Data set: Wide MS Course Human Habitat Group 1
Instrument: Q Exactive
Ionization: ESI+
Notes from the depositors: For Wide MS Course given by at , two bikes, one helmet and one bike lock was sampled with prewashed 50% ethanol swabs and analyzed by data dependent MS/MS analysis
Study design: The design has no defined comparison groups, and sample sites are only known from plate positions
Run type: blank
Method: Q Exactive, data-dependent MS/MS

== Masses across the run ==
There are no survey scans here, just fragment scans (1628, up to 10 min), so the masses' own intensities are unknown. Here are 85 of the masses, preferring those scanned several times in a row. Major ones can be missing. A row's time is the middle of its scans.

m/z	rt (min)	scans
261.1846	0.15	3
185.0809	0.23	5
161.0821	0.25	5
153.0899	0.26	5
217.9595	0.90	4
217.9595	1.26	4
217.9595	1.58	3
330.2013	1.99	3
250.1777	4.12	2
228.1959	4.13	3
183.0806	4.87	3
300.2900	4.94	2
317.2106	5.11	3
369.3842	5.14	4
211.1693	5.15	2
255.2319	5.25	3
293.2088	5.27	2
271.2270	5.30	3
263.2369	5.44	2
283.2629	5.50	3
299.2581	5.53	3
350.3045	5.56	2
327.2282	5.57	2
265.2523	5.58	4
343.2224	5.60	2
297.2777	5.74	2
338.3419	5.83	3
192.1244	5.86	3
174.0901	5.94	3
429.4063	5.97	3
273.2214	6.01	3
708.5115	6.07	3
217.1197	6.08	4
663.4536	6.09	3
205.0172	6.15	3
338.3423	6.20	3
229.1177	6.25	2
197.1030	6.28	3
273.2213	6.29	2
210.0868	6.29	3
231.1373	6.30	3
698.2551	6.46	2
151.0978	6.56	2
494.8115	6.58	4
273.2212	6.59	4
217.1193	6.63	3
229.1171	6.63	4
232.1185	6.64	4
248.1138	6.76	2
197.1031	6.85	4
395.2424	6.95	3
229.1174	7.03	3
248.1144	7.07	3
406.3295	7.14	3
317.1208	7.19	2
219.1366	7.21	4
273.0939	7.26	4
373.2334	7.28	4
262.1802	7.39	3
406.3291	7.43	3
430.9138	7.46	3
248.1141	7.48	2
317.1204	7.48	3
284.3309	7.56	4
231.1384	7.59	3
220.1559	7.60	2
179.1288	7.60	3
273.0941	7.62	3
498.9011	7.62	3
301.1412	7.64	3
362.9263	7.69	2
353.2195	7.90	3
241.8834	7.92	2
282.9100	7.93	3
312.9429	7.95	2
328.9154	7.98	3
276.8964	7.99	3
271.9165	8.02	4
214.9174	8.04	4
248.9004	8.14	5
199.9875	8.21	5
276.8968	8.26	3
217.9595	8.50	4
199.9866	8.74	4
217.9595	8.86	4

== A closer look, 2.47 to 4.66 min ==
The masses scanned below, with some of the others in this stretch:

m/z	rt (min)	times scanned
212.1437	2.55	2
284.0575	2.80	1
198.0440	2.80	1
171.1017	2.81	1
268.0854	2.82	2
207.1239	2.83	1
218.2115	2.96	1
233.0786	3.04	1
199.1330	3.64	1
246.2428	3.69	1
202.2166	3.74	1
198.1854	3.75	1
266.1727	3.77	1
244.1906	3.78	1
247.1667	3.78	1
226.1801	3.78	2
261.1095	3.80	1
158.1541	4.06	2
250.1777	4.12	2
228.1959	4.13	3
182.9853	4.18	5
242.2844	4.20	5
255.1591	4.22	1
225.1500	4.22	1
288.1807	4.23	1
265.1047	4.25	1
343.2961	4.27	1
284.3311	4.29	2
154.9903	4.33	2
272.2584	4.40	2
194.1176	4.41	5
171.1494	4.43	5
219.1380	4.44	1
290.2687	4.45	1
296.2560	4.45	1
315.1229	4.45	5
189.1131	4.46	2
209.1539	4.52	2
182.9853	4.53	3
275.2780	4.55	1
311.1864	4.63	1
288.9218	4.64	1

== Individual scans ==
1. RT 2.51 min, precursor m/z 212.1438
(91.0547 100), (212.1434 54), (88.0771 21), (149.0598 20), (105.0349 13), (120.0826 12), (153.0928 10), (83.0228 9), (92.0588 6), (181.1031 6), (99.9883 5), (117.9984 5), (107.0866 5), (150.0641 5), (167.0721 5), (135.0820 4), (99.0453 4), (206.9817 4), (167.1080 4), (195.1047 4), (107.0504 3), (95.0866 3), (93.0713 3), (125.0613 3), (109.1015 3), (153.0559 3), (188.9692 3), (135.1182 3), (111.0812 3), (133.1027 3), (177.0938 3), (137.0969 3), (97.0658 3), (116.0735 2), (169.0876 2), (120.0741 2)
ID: Ion formula C15H18N+; adduct and structure open. Estimated probability 0.95. Likely class: Benzene and substituted derivatives.

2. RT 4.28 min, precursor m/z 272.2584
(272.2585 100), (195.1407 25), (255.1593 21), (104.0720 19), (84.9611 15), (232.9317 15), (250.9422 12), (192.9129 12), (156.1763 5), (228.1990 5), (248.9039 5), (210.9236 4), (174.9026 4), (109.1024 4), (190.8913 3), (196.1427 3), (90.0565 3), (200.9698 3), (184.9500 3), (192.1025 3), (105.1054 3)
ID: C16H34NO2+; most likely C16H33NO2 as [M+H]+. No structure assigned.

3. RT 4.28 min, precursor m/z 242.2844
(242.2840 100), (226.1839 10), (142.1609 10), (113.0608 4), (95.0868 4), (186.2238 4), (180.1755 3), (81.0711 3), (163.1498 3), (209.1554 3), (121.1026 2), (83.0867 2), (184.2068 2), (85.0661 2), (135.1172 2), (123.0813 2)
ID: Neutral losses: C4H8 to 186.2238. Peaks explained: 184.2068 C12H26N+, 83.0867 C6H11+. Ion formula C16H36N+; adduct and structure open.

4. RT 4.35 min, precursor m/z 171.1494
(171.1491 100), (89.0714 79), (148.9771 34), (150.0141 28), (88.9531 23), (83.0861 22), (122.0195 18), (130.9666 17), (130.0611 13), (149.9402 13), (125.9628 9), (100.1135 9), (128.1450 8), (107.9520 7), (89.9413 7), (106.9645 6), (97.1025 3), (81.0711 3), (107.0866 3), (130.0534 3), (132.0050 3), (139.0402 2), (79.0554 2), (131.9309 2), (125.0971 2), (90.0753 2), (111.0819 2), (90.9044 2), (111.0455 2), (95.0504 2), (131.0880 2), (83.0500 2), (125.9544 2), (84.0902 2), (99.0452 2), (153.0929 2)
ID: Ion formula C9H19N2O+; adduct and structure open. This scan alone may not settle the call.

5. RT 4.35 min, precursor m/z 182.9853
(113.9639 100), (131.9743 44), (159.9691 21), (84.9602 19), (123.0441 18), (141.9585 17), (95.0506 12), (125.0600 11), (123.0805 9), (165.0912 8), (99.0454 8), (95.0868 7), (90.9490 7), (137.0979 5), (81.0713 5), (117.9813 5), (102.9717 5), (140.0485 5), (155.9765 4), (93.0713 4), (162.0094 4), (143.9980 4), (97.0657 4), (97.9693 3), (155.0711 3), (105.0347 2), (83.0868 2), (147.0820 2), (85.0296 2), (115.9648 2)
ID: Likely inorganic or metal-containing ion. Estimated probability 0.80.

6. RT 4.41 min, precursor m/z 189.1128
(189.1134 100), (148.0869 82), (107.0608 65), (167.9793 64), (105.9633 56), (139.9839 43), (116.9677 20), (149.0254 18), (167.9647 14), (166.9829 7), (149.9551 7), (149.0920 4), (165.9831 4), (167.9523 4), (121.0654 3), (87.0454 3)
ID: Tentative composition C9H17O4+. This spectrum alone may not be enough to confirm it. Much of the strong signal is not assigned to this ion.

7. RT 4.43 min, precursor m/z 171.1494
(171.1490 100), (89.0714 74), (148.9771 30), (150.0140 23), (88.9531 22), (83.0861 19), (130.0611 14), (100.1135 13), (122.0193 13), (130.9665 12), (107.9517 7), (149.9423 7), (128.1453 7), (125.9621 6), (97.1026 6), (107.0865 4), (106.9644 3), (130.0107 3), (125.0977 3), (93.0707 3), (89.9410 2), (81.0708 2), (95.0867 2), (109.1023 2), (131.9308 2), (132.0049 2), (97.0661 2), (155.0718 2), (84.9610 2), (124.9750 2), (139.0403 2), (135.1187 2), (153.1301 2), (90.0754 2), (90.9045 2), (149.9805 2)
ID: Ion formula C9H19N2O+; adduct and structure open. This scan alone may not settle the call.

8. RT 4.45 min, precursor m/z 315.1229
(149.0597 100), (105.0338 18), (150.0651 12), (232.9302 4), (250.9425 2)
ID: [M+H]+ of C18H18O5; probably Diethylene glycol dibenzoate, O=C(OCCOCCOC(=O)c1ccccc1)c1ccccc1 or a near isomer. Estimated probability 0.89.
Chance of each structure for C18H18O5 [M+H]+: 0.42 Diethylene glycol dibenzoate, O=C(OCCOCCOC(=O)c1ccccc1)c1ccccc1; 0.58 other

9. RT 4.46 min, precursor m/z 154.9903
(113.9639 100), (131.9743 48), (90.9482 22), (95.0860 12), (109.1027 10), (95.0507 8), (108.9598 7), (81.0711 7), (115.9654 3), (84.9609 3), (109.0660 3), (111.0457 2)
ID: Probably not a sample metabolite as such: iron adduct ion, FeC4H7N2O+. Estimated probability 0.92.

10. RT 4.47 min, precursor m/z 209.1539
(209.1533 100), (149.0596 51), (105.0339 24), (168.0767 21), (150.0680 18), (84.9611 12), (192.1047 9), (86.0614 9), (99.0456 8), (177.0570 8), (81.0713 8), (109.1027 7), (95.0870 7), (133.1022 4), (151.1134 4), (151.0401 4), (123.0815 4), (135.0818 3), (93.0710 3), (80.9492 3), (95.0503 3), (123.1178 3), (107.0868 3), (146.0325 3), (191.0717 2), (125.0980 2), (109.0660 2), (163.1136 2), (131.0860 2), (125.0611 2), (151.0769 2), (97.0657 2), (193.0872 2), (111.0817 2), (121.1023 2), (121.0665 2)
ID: Ion formula C13H21O2+; adduct and structure open. This scan alone may not settle the call.

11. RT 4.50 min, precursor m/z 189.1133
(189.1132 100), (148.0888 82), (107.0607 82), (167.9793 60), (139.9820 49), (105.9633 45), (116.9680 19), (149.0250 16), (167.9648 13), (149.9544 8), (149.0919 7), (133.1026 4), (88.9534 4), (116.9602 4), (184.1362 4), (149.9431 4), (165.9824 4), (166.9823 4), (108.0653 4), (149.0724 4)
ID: Tentative composition C10H13N4+. This spectrum alone may not be enough to confirm it. Much of the strong signal is not assigned to this ion.

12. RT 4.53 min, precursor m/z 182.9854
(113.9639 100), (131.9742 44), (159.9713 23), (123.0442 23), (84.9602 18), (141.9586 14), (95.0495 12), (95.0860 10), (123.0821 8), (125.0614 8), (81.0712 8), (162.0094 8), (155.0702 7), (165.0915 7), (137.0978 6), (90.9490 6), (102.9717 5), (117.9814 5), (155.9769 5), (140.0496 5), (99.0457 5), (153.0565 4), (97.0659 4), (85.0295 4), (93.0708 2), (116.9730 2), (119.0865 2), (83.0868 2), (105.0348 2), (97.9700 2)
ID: Probably not a sample metabolite as such: iron adduct ion, FeC5H7N2O2+. Estimated probability 0.78.

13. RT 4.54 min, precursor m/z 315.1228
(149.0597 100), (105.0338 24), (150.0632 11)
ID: Assigned ions: 149.0597 C9H9O2+, 105.0338 C7H5O+. [M+H]+ of C18H18O5; probably Diethylene glycol dibenzoate, O=C(OCCOCCOC(=O)c1ccccc1)c1ccccc1 or a near isomer. Estimated probability 0.89.
Chance of each structure for C18H18O5 [M+H]+: 0.42 Diethylene glycol dibenzoate, O=C(OCCOCCOC(=O)c1ccccc1)c1ccccc1; 0.58 other

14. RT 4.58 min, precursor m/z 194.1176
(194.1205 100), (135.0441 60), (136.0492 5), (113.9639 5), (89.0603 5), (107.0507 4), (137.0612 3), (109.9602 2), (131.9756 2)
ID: Neutral losses: C3H9N to 135.0441. Small ions: 89.0603 C4H9O2+. Candidate ion formulas, none certain: C11H16NO2+, score 0.48.

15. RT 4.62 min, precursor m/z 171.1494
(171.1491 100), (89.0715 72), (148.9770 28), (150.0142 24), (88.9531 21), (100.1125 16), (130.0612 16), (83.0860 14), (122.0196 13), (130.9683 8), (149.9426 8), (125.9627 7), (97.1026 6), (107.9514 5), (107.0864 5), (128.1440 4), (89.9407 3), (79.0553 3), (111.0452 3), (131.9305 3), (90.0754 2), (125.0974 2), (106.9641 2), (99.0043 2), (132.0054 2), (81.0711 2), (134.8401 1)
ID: Ion formula C9H19N2O+; adduct and structure open. This scan alone may not settle the call.

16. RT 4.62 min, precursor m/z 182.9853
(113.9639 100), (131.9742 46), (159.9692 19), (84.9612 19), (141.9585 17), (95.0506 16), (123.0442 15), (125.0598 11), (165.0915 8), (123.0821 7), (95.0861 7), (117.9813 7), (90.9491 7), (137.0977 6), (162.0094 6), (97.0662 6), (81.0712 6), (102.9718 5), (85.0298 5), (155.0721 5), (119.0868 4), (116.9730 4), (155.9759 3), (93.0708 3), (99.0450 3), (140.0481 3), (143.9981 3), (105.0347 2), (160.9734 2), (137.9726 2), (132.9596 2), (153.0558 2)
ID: Likely inorganic or metal-containing ion. Estimated probability 0.80.

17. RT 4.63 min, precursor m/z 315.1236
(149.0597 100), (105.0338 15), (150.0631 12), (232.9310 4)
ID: Fragment formulas: 149.0597 C9H9O2+, 105.0338 C7H5O+. [M+H]+ of C18H18O5; probably Diethylene glycol dibenzoate, O=C(OCCOCCOC(=O)c1ccccc1)c1ccccc1 or a near isomer. Estimated probability 0.89.
Chance of each structure for C18H18O5 [M+H]+: 0.42 Diethylene glycol dibenzoate, O=C(OCCOCCOC(=O)c1ccccc1)c1ccccc1; 0.58 other

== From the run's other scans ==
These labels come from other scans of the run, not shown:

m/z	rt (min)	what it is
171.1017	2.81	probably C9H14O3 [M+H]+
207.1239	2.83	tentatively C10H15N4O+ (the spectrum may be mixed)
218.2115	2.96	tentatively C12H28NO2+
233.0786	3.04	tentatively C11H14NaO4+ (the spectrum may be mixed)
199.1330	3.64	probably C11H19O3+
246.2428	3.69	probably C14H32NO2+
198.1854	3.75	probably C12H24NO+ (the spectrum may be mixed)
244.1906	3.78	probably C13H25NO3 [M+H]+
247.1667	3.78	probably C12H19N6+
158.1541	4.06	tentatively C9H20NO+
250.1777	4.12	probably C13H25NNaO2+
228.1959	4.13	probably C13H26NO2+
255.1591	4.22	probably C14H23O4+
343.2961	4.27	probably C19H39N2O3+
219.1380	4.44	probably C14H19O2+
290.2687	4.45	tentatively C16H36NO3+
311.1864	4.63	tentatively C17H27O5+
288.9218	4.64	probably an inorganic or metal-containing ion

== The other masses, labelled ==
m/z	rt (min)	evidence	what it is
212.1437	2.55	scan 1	C15H18N+
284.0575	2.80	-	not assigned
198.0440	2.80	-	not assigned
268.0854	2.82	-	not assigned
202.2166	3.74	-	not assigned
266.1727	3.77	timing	probably [M+Na]+ of the molecule that gives 244.1906 (C13H25NO3)
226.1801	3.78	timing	probably [M+H-H2O]+ of the molecule that gives 244.1906 (C13H25NO3)
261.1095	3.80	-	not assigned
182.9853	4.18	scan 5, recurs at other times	probably an inorganic or metal-containing ion (perhaps background, or a peak's tail)
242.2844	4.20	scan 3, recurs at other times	probably C16H36N+ (perhaps background, or a peak's tail)
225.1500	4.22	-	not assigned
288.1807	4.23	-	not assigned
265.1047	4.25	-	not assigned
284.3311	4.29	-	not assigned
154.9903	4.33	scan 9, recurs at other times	probably an iron adduct ion (perhaps background, or a peak's tail)
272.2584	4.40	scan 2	probably C16H33NO2 [M+H]+
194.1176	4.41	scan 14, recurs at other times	not assigned (perhaps background, or a peak's tail)
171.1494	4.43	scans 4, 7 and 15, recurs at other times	probably C9H19N2O+ (perhaps background, or a peak's tail)
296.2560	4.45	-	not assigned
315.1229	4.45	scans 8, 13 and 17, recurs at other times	likely Diethylene glycol dibenzoate or an isomer, C18H18O5 [M+H]+, usually a lab contaminant (perhaps background, or a peak's tail)
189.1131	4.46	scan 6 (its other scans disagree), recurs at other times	tentatively C9H17O4+ (the spectrum may be mixed) (perhaps background, or a peak's tail)
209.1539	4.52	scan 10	probably C13H21O2+
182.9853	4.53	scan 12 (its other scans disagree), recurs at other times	probably an iron adduct ion (perhaps background, or a peak's tail)
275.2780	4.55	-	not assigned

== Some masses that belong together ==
- At 3.78 min, 3 masses probably come from one molecule, C13H25NO3: 244.1906 [M+H]+, 266.1727 [M+Na]+ and 226.1801 [M+H-H2O]+.